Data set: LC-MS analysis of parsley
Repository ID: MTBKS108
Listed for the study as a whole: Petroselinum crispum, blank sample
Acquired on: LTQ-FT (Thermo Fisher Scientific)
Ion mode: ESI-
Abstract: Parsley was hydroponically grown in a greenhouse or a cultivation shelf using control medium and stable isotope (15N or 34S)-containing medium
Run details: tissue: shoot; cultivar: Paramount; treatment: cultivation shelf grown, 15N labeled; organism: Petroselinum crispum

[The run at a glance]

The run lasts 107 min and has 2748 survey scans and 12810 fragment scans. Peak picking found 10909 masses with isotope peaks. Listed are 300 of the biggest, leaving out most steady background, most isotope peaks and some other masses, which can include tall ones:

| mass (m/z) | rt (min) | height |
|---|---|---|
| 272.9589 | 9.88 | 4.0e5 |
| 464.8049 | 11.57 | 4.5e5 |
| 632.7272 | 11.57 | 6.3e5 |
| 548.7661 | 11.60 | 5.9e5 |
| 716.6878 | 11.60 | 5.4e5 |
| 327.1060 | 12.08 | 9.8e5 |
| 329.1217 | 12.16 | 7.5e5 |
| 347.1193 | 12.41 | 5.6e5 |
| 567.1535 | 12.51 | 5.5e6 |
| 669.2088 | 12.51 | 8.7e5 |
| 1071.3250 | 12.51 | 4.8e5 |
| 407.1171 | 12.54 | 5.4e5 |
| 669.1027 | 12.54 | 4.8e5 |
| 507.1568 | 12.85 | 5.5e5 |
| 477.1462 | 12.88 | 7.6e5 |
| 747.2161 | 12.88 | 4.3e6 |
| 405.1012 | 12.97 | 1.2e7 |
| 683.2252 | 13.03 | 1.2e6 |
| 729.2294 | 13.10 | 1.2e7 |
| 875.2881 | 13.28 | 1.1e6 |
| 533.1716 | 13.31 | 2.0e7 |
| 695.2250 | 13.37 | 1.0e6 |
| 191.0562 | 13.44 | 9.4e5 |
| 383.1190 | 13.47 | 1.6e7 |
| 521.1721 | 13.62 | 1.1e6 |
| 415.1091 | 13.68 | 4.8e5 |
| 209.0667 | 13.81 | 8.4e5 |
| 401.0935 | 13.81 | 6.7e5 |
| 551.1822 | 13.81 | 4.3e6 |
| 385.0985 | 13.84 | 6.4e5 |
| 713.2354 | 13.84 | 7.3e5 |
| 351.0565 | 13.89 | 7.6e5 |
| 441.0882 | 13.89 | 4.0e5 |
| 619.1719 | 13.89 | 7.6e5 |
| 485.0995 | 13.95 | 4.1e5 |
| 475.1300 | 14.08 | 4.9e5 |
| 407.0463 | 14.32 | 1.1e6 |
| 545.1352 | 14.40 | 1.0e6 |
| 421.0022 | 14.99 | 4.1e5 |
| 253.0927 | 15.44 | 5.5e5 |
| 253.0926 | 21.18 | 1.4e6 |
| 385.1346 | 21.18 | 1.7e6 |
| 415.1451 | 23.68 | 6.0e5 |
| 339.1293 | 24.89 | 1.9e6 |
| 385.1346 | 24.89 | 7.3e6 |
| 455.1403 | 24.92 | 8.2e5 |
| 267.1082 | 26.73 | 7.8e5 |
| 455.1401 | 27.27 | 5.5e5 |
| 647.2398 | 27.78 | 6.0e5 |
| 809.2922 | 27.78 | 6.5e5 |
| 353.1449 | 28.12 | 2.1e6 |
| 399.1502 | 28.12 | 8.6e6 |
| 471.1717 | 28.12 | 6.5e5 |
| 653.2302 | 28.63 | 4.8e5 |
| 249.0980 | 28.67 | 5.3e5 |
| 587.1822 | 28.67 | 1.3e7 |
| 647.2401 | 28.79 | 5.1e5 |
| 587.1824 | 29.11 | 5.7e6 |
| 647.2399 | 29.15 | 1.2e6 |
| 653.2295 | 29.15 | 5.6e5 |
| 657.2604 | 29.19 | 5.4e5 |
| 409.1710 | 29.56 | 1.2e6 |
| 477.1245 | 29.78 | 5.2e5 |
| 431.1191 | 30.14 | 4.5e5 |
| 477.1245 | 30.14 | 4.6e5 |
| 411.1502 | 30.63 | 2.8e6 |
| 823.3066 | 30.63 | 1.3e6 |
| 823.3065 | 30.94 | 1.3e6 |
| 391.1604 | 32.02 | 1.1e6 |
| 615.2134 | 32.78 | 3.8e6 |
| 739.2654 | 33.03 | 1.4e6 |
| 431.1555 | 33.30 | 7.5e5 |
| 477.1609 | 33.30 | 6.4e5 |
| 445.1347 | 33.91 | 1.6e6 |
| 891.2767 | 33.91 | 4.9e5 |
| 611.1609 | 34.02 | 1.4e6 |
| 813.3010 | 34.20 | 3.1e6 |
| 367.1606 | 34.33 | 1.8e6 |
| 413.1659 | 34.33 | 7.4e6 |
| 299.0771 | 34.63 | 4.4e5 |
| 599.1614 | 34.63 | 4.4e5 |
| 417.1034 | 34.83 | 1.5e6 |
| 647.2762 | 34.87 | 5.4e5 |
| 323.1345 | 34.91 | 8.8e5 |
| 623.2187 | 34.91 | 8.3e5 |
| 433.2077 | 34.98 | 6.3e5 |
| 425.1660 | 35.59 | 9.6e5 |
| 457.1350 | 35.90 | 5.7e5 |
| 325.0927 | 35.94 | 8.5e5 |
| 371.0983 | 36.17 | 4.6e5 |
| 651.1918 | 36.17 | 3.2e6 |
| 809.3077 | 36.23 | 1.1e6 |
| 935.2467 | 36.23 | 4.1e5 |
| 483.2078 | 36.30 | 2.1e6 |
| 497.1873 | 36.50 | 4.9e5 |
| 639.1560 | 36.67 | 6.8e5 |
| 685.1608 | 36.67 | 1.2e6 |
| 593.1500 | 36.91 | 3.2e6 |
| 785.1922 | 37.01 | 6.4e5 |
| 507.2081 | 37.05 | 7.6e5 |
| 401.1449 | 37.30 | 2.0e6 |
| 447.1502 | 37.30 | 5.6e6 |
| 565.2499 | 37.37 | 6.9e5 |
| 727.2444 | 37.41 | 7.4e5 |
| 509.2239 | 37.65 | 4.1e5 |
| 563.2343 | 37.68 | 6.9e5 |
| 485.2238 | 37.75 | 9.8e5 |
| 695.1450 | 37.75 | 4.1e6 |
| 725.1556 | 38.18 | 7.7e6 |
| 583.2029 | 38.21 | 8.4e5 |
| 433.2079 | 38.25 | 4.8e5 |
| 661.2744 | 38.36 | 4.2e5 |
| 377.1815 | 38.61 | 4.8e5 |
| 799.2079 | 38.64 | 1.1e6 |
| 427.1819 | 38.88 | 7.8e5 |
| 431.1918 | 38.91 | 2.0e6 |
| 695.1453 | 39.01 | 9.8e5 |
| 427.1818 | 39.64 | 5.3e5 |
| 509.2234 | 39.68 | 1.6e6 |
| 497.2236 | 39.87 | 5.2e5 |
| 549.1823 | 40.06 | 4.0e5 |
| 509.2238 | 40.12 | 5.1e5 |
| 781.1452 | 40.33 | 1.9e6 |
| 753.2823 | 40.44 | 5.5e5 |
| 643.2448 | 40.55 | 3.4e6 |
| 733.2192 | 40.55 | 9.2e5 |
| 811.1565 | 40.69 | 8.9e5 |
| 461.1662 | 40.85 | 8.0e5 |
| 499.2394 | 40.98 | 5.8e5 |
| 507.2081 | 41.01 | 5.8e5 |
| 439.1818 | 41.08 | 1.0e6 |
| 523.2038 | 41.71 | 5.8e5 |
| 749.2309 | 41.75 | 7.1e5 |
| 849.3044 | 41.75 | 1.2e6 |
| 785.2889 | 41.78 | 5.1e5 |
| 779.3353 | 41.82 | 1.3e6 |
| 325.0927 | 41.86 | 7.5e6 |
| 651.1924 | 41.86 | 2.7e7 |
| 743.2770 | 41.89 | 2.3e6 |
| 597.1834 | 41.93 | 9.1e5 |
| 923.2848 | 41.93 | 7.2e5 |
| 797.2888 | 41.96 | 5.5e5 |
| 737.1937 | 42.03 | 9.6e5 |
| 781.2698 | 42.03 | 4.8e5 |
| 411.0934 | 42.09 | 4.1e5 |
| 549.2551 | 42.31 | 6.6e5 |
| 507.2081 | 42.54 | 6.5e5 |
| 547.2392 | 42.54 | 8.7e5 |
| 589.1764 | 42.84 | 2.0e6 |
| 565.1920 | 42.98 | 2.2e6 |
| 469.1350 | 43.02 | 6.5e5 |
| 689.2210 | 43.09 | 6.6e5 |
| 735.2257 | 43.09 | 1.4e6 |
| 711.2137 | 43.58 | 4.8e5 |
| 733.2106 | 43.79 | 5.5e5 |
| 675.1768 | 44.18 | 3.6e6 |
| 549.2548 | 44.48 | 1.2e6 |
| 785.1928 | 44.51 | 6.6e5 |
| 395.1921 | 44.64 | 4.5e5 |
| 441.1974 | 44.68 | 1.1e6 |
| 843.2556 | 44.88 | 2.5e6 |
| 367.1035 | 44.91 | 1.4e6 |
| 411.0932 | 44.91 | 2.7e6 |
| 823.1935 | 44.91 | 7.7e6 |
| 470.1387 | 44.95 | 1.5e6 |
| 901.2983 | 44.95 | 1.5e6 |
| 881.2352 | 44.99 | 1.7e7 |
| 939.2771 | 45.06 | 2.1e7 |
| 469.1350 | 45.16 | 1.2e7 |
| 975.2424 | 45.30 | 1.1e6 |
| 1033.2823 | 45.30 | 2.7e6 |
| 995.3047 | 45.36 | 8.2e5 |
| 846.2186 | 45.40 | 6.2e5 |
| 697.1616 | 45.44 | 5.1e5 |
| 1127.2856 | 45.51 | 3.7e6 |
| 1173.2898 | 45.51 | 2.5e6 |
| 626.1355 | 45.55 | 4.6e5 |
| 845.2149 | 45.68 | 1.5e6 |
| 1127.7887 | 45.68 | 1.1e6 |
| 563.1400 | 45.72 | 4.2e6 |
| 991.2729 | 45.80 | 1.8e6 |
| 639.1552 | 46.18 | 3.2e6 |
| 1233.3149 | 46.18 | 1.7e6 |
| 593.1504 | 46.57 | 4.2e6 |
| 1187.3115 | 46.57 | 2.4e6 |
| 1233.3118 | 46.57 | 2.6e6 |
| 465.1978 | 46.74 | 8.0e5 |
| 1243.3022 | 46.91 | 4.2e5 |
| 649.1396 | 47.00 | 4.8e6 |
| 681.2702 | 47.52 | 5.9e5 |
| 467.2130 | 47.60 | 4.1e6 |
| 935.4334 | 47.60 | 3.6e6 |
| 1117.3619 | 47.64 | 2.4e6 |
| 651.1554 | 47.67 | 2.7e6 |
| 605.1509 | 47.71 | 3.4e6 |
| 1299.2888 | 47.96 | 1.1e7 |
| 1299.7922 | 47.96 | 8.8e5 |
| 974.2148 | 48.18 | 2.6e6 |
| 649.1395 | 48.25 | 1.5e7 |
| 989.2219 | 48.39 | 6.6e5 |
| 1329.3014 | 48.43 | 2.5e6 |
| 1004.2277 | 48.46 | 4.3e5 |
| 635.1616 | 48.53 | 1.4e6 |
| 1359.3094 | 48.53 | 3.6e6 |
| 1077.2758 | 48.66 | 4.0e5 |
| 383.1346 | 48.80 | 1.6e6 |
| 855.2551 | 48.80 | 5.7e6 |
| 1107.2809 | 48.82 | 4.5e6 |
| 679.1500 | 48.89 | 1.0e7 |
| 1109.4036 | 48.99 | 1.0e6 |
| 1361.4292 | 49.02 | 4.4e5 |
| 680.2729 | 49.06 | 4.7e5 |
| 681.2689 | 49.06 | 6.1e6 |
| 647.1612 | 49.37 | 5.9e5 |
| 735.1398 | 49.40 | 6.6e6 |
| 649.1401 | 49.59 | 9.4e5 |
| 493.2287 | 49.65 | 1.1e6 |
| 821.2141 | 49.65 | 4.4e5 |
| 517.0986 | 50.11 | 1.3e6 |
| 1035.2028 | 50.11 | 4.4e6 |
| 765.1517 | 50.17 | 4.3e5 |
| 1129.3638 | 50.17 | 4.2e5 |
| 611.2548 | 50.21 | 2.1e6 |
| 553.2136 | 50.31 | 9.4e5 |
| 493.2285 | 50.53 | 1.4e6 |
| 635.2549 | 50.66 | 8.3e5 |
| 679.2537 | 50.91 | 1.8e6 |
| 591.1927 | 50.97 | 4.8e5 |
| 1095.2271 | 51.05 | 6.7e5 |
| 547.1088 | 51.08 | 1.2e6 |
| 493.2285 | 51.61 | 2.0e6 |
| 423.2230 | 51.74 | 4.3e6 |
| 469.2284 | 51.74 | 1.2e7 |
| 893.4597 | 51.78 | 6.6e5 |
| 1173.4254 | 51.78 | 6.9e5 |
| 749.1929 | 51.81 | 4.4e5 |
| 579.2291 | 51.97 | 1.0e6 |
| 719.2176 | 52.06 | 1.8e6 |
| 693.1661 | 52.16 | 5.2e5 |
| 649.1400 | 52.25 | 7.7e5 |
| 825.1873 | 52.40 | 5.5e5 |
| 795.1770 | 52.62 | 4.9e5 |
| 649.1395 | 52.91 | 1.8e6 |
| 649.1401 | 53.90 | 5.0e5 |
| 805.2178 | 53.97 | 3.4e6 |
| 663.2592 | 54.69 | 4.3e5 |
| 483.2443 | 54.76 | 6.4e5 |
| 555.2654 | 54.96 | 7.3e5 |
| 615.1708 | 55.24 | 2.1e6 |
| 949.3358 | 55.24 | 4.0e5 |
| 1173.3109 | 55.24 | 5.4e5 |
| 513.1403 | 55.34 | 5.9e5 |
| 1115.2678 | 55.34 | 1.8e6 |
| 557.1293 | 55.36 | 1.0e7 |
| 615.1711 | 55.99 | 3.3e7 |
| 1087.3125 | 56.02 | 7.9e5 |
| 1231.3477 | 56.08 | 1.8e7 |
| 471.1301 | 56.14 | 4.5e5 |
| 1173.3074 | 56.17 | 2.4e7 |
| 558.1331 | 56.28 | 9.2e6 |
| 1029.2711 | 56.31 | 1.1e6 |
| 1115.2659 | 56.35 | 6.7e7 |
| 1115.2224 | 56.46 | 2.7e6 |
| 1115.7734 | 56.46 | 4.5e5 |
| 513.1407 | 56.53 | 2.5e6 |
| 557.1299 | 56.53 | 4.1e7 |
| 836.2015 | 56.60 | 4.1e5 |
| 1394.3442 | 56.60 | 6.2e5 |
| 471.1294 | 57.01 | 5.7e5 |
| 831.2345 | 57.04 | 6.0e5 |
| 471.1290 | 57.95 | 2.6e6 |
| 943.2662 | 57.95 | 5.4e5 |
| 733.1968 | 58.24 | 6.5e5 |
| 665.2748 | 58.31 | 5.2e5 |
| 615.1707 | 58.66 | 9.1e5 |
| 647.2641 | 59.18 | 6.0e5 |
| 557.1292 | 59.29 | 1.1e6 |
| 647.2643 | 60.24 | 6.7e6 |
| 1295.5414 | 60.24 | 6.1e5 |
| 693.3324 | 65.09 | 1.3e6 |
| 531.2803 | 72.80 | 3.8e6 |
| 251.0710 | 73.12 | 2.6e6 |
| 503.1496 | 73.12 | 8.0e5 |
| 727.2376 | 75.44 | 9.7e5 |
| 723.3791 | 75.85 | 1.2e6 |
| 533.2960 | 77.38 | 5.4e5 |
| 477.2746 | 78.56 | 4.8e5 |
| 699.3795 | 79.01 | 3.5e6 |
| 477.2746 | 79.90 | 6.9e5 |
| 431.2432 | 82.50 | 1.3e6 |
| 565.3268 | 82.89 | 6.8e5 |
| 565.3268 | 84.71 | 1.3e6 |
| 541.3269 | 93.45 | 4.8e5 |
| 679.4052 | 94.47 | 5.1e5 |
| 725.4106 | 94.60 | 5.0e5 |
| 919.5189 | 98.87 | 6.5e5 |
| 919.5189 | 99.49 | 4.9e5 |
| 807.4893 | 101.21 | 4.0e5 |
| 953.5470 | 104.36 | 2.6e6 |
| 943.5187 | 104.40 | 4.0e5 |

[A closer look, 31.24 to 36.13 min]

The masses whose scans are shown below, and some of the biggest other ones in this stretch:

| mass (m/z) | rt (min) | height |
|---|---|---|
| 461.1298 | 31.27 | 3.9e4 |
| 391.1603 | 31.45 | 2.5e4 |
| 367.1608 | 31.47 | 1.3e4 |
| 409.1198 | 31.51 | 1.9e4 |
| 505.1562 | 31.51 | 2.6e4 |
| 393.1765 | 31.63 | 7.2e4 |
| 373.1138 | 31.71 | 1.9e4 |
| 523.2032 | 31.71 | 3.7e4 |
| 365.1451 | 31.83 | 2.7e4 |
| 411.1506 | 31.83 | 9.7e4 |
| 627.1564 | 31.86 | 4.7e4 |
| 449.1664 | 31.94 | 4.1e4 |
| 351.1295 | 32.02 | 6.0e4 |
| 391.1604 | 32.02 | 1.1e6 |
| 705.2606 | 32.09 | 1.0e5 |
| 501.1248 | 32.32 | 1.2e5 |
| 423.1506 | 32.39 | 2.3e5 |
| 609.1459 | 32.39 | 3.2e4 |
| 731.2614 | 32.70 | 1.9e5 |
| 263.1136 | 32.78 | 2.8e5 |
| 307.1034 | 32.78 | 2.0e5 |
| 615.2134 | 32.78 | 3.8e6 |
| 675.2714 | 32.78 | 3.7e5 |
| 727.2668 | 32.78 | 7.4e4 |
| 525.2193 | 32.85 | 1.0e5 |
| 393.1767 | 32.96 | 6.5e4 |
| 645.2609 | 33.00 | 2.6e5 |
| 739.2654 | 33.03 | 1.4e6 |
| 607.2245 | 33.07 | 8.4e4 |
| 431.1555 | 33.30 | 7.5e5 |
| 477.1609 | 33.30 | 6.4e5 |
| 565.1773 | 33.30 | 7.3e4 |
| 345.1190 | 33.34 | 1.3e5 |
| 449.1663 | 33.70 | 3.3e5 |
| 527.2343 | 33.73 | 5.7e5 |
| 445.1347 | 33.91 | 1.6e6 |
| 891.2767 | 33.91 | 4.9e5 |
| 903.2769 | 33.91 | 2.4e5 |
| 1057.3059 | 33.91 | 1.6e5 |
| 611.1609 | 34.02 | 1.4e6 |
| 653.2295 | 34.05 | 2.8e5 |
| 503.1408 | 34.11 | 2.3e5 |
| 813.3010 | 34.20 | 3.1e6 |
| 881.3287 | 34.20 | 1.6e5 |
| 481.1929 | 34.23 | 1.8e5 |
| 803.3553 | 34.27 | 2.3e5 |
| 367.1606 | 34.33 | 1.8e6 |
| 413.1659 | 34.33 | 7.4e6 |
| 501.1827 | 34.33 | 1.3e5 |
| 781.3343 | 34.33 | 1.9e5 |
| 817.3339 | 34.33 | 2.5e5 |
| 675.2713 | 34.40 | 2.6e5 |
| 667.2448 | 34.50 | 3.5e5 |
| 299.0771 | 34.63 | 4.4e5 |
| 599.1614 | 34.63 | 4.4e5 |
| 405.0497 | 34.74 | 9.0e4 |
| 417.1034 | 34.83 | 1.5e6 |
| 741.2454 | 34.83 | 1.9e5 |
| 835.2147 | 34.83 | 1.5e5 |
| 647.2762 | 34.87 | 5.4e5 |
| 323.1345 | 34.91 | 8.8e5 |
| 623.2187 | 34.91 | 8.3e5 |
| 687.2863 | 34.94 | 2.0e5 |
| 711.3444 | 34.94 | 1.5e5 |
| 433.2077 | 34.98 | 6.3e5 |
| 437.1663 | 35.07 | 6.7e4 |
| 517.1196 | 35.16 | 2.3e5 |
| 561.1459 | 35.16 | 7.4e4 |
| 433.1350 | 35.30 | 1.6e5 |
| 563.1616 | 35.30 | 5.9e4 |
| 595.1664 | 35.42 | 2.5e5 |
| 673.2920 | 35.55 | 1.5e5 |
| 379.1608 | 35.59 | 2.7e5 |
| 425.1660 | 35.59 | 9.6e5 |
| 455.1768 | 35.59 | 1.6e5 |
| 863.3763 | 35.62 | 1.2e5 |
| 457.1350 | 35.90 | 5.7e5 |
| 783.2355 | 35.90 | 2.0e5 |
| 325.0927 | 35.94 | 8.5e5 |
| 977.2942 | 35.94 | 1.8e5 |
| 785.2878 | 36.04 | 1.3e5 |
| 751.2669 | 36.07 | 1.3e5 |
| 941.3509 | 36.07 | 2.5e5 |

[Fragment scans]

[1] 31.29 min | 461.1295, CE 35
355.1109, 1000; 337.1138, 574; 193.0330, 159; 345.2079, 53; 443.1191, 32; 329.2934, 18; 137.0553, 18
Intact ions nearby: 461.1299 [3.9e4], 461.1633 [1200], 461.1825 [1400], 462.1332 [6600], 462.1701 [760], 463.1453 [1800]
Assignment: Formula C19H17F3N8O3 ([M-H]-), rings plus double bonds: 14. No structure assigned.
Peak formulas, by exact mass: 193.0330 C8H3F2N4-; 337.1138 C13H12F3N8- loss of C6H4O3; 355.1109 C17H13F2N6O- loss of C2H3FN2O2

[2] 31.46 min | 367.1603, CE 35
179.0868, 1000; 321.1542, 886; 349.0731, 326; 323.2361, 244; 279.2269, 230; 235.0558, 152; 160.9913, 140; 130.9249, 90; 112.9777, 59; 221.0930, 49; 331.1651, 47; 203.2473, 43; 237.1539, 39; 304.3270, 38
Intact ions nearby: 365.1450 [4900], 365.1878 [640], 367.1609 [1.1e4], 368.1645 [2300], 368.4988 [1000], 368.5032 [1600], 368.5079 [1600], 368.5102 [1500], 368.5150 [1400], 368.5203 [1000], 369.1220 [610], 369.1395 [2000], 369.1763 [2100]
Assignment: Ion formula probably C15H27O10-.
Peak formulas, by exact mass: 179.0868 C14H11-; 321.1542 C14H25O8- loss of CH2O2

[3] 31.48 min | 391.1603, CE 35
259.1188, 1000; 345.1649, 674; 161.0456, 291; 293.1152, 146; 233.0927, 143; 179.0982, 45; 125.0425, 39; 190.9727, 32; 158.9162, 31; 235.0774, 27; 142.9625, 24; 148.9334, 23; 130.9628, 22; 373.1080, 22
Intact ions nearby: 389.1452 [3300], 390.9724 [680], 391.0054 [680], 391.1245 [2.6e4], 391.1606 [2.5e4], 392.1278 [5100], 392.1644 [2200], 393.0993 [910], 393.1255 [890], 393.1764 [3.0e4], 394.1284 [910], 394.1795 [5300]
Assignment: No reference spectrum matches. No formula scored well. Neutral losses: C5H8O4 to 259.1188. The spectrum may be mixed.

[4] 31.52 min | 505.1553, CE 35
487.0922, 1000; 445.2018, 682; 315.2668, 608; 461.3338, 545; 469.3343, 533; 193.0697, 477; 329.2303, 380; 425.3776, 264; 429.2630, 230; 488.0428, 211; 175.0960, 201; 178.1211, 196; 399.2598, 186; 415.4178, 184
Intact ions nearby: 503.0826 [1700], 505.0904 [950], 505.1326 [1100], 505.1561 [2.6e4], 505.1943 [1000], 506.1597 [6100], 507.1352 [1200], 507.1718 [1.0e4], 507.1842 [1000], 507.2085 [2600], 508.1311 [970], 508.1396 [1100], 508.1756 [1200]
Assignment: Ion formula probably C21H29O14-. Another ion of the same compound would help confirm this. Much of the strong signal is not assigned to this ion.

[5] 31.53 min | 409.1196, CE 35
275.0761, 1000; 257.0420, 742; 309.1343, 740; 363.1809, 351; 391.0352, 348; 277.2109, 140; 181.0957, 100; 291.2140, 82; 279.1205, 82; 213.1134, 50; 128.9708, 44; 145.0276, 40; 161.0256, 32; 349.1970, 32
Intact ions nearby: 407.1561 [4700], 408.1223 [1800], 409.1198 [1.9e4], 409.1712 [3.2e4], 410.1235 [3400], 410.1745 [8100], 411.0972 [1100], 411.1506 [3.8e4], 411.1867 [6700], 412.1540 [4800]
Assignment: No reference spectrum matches. Tentative formulas, best first: C20H20F3N2O2S-, score 0.35. The spectrum may be mixed.

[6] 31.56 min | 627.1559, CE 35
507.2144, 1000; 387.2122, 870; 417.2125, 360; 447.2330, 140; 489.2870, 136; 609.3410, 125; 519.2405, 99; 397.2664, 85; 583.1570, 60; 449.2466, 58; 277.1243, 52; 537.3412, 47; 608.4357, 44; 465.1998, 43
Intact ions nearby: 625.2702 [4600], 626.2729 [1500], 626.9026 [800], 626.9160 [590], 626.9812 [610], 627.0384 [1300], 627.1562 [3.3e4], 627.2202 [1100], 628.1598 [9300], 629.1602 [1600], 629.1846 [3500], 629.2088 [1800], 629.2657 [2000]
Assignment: Ion formula probably C27H31O17-. A better scan would help confirm this. Much of the strong signal is not assigned to this ion.

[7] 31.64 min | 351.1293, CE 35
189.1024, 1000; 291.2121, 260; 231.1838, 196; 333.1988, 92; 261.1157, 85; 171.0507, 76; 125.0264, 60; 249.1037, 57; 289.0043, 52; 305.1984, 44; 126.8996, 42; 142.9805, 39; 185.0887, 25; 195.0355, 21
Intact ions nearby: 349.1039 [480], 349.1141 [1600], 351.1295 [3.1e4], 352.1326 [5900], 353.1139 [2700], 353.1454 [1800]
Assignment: Ion formula probably C14H23O10-. Another ion of the same compound would help confirm this. Much of the strong signal is not assigned to this ion.

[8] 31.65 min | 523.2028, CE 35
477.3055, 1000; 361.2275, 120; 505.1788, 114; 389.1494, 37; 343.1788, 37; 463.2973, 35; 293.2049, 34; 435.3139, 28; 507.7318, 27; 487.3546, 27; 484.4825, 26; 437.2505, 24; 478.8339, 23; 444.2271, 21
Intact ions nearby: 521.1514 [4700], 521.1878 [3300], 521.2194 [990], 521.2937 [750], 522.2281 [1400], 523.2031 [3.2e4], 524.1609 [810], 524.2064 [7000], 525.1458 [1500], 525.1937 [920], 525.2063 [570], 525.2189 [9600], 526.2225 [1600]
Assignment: Ion formula probably C22H35O14-. A better scan would help confirm this. Much of the strong signal is not assigned to this ion.

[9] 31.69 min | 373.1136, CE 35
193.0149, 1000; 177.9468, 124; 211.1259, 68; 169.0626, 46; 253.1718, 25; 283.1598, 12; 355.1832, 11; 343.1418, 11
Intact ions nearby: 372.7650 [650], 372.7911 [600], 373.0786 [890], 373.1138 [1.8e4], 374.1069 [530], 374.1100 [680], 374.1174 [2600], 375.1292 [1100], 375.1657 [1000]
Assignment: Ion formula probably C16H21O10-.
Peak formulas, by exact mass: 193.0149 C9H5O5- loss of C7H16O5

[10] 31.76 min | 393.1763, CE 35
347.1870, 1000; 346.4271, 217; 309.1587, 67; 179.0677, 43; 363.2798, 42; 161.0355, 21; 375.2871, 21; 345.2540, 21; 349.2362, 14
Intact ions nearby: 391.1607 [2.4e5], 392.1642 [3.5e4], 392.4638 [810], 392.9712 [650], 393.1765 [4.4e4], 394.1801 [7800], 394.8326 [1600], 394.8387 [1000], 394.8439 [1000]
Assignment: Ion formula probably C17H29O10-. Another ion of the same compound would help confirm this. Much of the strong signal is not assigned to this ion.

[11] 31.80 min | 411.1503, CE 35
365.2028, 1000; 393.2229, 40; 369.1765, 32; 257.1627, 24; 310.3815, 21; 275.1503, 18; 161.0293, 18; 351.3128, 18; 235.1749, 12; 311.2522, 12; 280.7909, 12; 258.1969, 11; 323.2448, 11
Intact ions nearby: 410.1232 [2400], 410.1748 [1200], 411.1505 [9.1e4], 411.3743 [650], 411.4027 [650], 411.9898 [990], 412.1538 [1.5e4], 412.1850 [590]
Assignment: Ion formula probably C16H27O12-. A better scan would help confirm this. Much of the strong signal is not assigned to this ion.

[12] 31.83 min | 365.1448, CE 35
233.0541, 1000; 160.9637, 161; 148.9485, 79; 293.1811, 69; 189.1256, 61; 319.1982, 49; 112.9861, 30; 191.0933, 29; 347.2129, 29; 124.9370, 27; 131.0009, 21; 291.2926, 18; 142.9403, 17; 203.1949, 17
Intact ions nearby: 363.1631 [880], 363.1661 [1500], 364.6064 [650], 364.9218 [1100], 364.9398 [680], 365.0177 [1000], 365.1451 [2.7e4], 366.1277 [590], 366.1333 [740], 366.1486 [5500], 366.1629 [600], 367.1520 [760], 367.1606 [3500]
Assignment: Ion formula probably C15H25O10-. Another ion of the same compound would help confirm this. Much of the strong signal is not assigned to this ion.

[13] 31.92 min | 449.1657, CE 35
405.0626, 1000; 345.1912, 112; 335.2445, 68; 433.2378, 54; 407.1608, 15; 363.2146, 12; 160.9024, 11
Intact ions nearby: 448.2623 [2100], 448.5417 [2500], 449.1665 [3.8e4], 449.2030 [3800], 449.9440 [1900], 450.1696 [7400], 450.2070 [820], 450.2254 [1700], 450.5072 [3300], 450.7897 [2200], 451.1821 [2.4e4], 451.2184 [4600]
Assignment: Ion formula probably C19H29O12-. Much of the strong signal is not assigned to this ion.

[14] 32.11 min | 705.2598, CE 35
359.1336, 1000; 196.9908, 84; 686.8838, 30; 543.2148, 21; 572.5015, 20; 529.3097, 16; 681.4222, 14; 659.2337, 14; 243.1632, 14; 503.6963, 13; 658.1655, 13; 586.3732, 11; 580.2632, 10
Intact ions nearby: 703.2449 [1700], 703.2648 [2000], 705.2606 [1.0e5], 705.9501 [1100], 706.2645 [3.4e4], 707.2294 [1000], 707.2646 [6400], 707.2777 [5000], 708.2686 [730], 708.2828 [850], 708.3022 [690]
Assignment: Ion formula probably C31H45O18-.
Peak formulas, by exact mass: 359.1336 C16H23O9-

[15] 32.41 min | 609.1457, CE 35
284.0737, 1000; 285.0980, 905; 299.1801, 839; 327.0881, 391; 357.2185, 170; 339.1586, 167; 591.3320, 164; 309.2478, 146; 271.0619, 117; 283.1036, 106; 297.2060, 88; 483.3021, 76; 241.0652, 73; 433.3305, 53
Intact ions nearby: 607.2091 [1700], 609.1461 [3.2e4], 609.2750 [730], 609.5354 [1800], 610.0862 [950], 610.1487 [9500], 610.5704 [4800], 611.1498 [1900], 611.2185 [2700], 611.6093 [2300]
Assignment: Ion formula C27H29O16-; adduct and structure open.
Peak formulas, by exact mass: 271.0619 C15H11O5-; 283.1036 C10H19O9-; 285.0980 C13H17O7-; 327.0881 C18H15O6-

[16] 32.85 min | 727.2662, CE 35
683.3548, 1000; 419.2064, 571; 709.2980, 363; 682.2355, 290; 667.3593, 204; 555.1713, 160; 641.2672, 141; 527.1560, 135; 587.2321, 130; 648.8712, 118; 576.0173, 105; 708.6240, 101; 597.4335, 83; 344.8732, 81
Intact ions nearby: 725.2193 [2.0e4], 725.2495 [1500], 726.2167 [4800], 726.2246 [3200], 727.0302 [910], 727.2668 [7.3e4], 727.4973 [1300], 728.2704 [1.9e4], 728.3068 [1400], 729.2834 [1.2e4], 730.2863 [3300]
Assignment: Ion formula probably C30H47O20-. Much of the strong signal is not assigned to this ion.

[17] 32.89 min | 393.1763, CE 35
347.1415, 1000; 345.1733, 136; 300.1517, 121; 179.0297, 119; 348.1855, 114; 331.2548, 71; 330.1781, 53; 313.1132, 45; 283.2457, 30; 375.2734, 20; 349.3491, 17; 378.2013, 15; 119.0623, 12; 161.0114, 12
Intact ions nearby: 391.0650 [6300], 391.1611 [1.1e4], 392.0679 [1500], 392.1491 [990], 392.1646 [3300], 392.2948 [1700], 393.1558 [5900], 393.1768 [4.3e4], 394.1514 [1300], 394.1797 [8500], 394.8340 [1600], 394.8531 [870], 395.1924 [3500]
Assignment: Ion formula probably C17H29O10-. A better scan would help confirm this. Much of the strong signal is not assigned to this ion.

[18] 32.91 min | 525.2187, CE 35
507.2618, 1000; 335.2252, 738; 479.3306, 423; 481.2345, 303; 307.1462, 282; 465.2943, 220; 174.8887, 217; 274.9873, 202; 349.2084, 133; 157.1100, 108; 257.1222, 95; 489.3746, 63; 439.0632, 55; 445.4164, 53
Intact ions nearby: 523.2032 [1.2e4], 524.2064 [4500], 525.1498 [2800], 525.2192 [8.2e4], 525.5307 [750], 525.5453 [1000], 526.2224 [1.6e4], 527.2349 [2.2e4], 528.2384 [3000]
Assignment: Ion formula probably C22H37O14-. Another ion of the same compound would help confirm this. Much of the strong signal is not assigned to this ion.

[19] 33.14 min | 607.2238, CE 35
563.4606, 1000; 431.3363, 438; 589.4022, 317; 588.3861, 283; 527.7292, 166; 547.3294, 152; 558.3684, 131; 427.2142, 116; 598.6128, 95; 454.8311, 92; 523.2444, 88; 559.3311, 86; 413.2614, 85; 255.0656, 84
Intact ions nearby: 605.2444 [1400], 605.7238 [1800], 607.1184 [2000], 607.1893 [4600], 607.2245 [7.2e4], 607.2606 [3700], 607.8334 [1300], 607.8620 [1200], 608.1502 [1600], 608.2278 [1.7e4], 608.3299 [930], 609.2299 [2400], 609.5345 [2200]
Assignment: Ion formula probably C26H39O16-. Much of the strong signal is not assigned to this ion.

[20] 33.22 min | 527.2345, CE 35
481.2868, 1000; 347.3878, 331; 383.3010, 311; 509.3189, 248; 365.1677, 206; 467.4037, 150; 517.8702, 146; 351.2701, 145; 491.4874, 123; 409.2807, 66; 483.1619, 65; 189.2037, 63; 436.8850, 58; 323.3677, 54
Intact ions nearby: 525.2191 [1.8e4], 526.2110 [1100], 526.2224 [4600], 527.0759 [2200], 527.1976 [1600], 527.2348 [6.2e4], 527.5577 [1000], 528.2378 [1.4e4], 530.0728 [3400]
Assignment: Ion formula probably C22H39O14-. Much of the strong signal is not assigned to this ion.

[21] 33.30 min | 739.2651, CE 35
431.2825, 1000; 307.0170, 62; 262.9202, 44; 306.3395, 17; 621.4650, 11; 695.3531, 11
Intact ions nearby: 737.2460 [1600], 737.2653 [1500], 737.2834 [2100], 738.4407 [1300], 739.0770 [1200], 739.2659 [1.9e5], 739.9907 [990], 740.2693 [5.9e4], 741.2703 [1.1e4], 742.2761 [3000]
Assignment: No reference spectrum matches. Tentative formulas, best first: C25H48N4O19P-, score 0.17.

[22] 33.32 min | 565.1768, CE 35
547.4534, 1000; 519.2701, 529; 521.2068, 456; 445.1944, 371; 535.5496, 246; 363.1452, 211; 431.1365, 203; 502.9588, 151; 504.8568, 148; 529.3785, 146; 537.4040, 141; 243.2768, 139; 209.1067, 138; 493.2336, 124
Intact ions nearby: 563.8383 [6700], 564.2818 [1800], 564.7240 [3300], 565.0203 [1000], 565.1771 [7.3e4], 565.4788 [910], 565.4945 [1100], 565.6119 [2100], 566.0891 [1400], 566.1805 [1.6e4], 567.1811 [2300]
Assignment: Ion formula probably C23H33O16-. Much of the strong signal is not assigned to this ion.

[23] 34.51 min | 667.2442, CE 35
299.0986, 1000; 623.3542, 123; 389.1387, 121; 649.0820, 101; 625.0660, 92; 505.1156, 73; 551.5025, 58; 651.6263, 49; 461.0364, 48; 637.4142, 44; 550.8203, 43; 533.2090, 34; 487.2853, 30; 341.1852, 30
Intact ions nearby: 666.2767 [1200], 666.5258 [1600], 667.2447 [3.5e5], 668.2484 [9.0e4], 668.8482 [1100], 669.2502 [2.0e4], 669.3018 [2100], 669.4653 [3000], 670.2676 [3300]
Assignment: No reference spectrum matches. Tentative formulas, best first: C33H39N4O9S-, score 0.09.

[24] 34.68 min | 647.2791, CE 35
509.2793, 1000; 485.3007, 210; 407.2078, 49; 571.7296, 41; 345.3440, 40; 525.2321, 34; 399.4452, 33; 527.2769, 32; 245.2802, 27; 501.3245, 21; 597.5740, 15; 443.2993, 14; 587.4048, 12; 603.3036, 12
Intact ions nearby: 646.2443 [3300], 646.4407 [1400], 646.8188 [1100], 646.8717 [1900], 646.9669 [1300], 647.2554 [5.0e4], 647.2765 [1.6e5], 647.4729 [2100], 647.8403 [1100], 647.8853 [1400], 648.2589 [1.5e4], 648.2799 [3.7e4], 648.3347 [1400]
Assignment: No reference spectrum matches. Tentative formulas, best first: C24H47N4O14S-, score 0.30.

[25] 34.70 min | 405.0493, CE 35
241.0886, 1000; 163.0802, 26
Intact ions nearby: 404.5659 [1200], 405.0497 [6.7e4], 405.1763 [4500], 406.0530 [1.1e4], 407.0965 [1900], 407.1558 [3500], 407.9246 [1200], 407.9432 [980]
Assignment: Ion formula probably C15H17O11S-. A better scan would help confirm this.

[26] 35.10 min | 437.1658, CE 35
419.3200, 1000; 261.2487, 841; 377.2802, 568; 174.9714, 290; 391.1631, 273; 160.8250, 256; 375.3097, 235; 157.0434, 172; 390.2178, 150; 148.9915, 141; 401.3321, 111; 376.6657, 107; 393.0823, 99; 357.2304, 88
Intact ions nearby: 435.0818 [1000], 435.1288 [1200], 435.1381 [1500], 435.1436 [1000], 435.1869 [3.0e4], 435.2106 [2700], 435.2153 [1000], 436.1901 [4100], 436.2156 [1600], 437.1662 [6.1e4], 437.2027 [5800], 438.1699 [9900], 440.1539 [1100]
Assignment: Ion formula probably C18H29O12-. Much of the strong signal is not assigned to this ion.

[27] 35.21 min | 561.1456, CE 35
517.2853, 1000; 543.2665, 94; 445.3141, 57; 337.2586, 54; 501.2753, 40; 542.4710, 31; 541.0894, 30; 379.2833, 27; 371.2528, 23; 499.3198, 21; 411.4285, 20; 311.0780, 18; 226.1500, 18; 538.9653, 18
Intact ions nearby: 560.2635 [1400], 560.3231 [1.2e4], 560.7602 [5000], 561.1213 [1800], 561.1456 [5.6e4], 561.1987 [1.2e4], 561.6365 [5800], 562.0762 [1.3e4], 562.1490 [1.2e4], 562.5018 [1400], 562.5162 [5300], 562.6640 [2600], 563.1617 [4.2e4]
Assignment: Ion formula probably C23H29O16-. Much of the strong signal is not assigned to this ion.

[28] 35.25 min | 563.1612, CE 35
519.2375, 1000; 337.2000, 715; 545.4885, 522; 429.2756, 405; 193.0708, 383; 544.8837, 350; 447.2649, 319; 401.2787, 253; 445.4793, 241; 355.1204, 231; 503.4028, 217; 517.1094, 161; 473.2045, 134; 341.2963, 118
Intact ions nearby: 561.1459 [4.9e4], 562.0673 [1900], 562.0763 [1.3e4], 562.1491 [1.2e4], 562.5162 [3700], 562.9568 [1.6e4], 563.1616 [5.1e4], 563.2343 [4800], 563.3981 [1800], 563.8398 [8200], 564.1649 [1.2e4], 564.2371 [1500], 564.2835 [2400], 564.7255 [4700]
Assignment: Ion formula probably C21H30F3O14-. Another ion of the same compound would help confirm this. Much of the strong signal is not assigned to this ion.

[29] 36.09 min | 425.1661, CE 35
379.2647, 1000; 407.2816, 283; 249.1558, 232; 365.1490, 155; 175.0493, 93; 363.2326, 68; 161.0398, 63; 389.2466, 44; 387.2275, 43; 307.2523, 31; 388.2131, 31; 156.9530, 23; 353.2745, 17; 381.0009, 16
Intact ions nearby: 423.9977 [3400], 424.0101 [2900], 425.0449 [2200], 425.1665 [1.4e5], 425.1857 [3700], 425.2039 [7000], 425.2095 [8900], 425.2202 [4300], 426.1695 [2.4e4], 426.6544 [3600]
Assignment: Ion formula probably C17H29O12-. A better scan would help confirm this. Much of the strong signal is not assigned to this ion.

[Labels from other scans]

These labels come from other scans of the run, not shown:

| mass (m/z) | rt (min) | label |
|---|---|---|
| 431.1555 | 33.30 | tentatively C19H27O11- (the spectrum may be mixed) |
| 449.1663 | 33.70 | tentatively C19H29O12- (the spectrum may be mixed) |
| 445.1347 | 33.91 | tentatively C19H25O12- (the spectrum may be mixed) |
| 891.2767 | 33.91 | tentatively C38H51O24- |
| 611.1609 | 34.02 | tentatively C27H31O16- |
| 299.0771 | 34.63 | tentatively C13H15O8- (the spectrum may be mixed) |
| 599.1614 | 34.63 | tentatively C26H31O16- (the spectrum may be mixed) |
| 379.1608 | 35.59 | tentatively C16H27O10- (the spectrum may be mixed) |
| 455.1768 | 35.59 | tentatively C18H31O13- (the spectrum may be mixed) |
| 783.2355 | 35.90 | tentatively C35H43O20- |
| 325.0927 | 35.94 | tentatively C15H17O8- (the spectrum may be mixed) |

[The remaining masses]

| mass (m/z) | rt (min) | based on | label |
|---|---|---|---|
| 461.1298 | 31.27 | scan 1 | probably C19H17F3N8O3 [M-H]- |
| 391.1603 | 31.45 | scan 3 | no label |
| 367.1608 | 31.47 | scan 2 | tentatively C15H27O10- |
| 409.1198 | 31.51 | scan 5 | no label |
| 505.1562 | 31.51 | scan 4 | tentatively C21H29O14- (the spectrum may be mixed) |
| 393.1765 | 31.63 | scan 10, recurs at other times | tentatively C17H29O10- (the spectrum may be mixed) (perhaps background, or a peak's tail) |
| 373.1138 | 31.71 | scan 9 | tentatively C16H21O10- |
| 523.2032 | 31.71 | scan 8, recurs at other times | tentatively C22H35O14- (the spectrum may be mixed) (perhaps background, or a peak's tail) |
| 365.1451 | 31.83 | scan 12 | tentatively C15H25O10- (the spectrum may be mixed) |
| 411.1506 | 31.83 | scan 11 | tentatively C16H27O12- (the spectrum may be mixed) |
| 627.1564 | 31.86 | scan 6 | tentatively C27H31O17- (the spectrum may be mixed) |
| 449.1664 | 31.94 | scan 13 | tentatively C19H29O12- (the spectrum may be mixed) |
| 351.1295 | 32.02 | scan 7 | tentatively C14H23O10- (the spectrum may be mixed) |
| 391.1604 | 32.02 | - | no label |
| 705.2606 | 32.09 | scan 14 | tentatively C31H45O18- |
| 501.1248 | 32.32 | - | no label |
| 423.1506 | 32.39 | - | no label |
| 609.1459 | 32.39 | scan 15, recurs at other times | C27H29O16- (perhaps background, or a peak's tail) |
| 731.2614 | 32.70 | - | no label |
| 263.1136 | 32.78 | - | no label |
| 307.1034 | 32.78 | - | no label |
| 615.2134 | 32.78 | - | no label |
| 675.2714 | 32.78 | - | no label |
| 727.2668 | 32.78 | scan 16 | tentatively C30H47O20- (the spectrum may be mixed) |
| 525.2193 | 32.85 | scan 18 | tentatively C22H37O14- (the spectrum may be mixed) |
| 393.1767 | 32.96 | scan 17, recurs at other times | tentatively C17H29O10- (the spectrum may be mixed) (perhaps background, or a peak's tail) |
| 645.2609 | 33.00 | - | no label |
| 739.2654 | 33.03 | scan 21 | no label |
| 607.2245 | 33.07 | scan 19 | tentatively C26H39O16- (the spectrum may be mixed) |
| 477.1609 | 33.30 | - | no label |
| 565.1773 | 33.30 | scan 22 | tentatively C23H33O16- (the spectrum may be mixed) |
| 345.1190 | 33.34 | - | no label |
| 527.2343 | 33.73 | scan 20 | tentatively C22H39O14- (the spectrum may be mixed) |
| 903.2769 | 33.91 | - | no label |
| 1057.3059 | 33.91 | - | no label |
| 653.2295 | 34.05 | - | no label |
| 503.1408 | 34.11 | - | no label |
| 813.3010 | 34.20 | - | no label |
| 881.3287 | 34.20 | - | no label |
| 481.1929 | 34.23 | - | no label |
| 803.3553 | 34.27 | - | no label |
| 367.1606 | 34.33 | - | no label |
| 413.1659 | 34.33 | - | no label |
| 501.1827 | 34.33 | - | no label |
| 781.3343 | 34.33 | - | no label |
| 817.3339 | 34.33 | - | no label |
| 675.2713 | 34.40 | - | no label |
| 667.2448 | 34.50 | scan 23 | no label |
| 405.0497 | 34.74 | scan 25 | tentatively C15H17O11S- |
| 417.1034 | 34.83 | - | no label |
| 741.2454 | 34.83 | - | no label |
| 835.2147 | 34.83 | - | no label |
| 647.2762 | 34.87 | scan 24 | no label |
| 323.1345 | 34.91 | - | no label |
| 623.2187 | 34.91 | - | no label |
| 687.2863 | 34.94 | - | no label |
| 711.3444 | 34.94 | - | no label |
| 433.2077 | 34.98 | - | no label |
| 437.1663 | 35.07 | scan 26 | tentatively C18H29O12- (the spectrum may be mixed) |
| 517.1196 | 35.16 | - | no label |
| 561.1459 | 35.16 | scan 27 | tentatively C23H29O16- (the spectrum may be mixed) |
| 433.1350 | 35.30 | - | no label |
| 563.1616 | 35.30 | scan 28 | tentatively C21H30F3O14- (the spectrum may be mixed) |
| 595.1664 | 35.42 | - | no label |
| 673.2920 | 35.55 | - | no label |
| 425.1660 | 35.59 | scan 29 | tentatively C17H29O12- (the spectrum may be mixed) |
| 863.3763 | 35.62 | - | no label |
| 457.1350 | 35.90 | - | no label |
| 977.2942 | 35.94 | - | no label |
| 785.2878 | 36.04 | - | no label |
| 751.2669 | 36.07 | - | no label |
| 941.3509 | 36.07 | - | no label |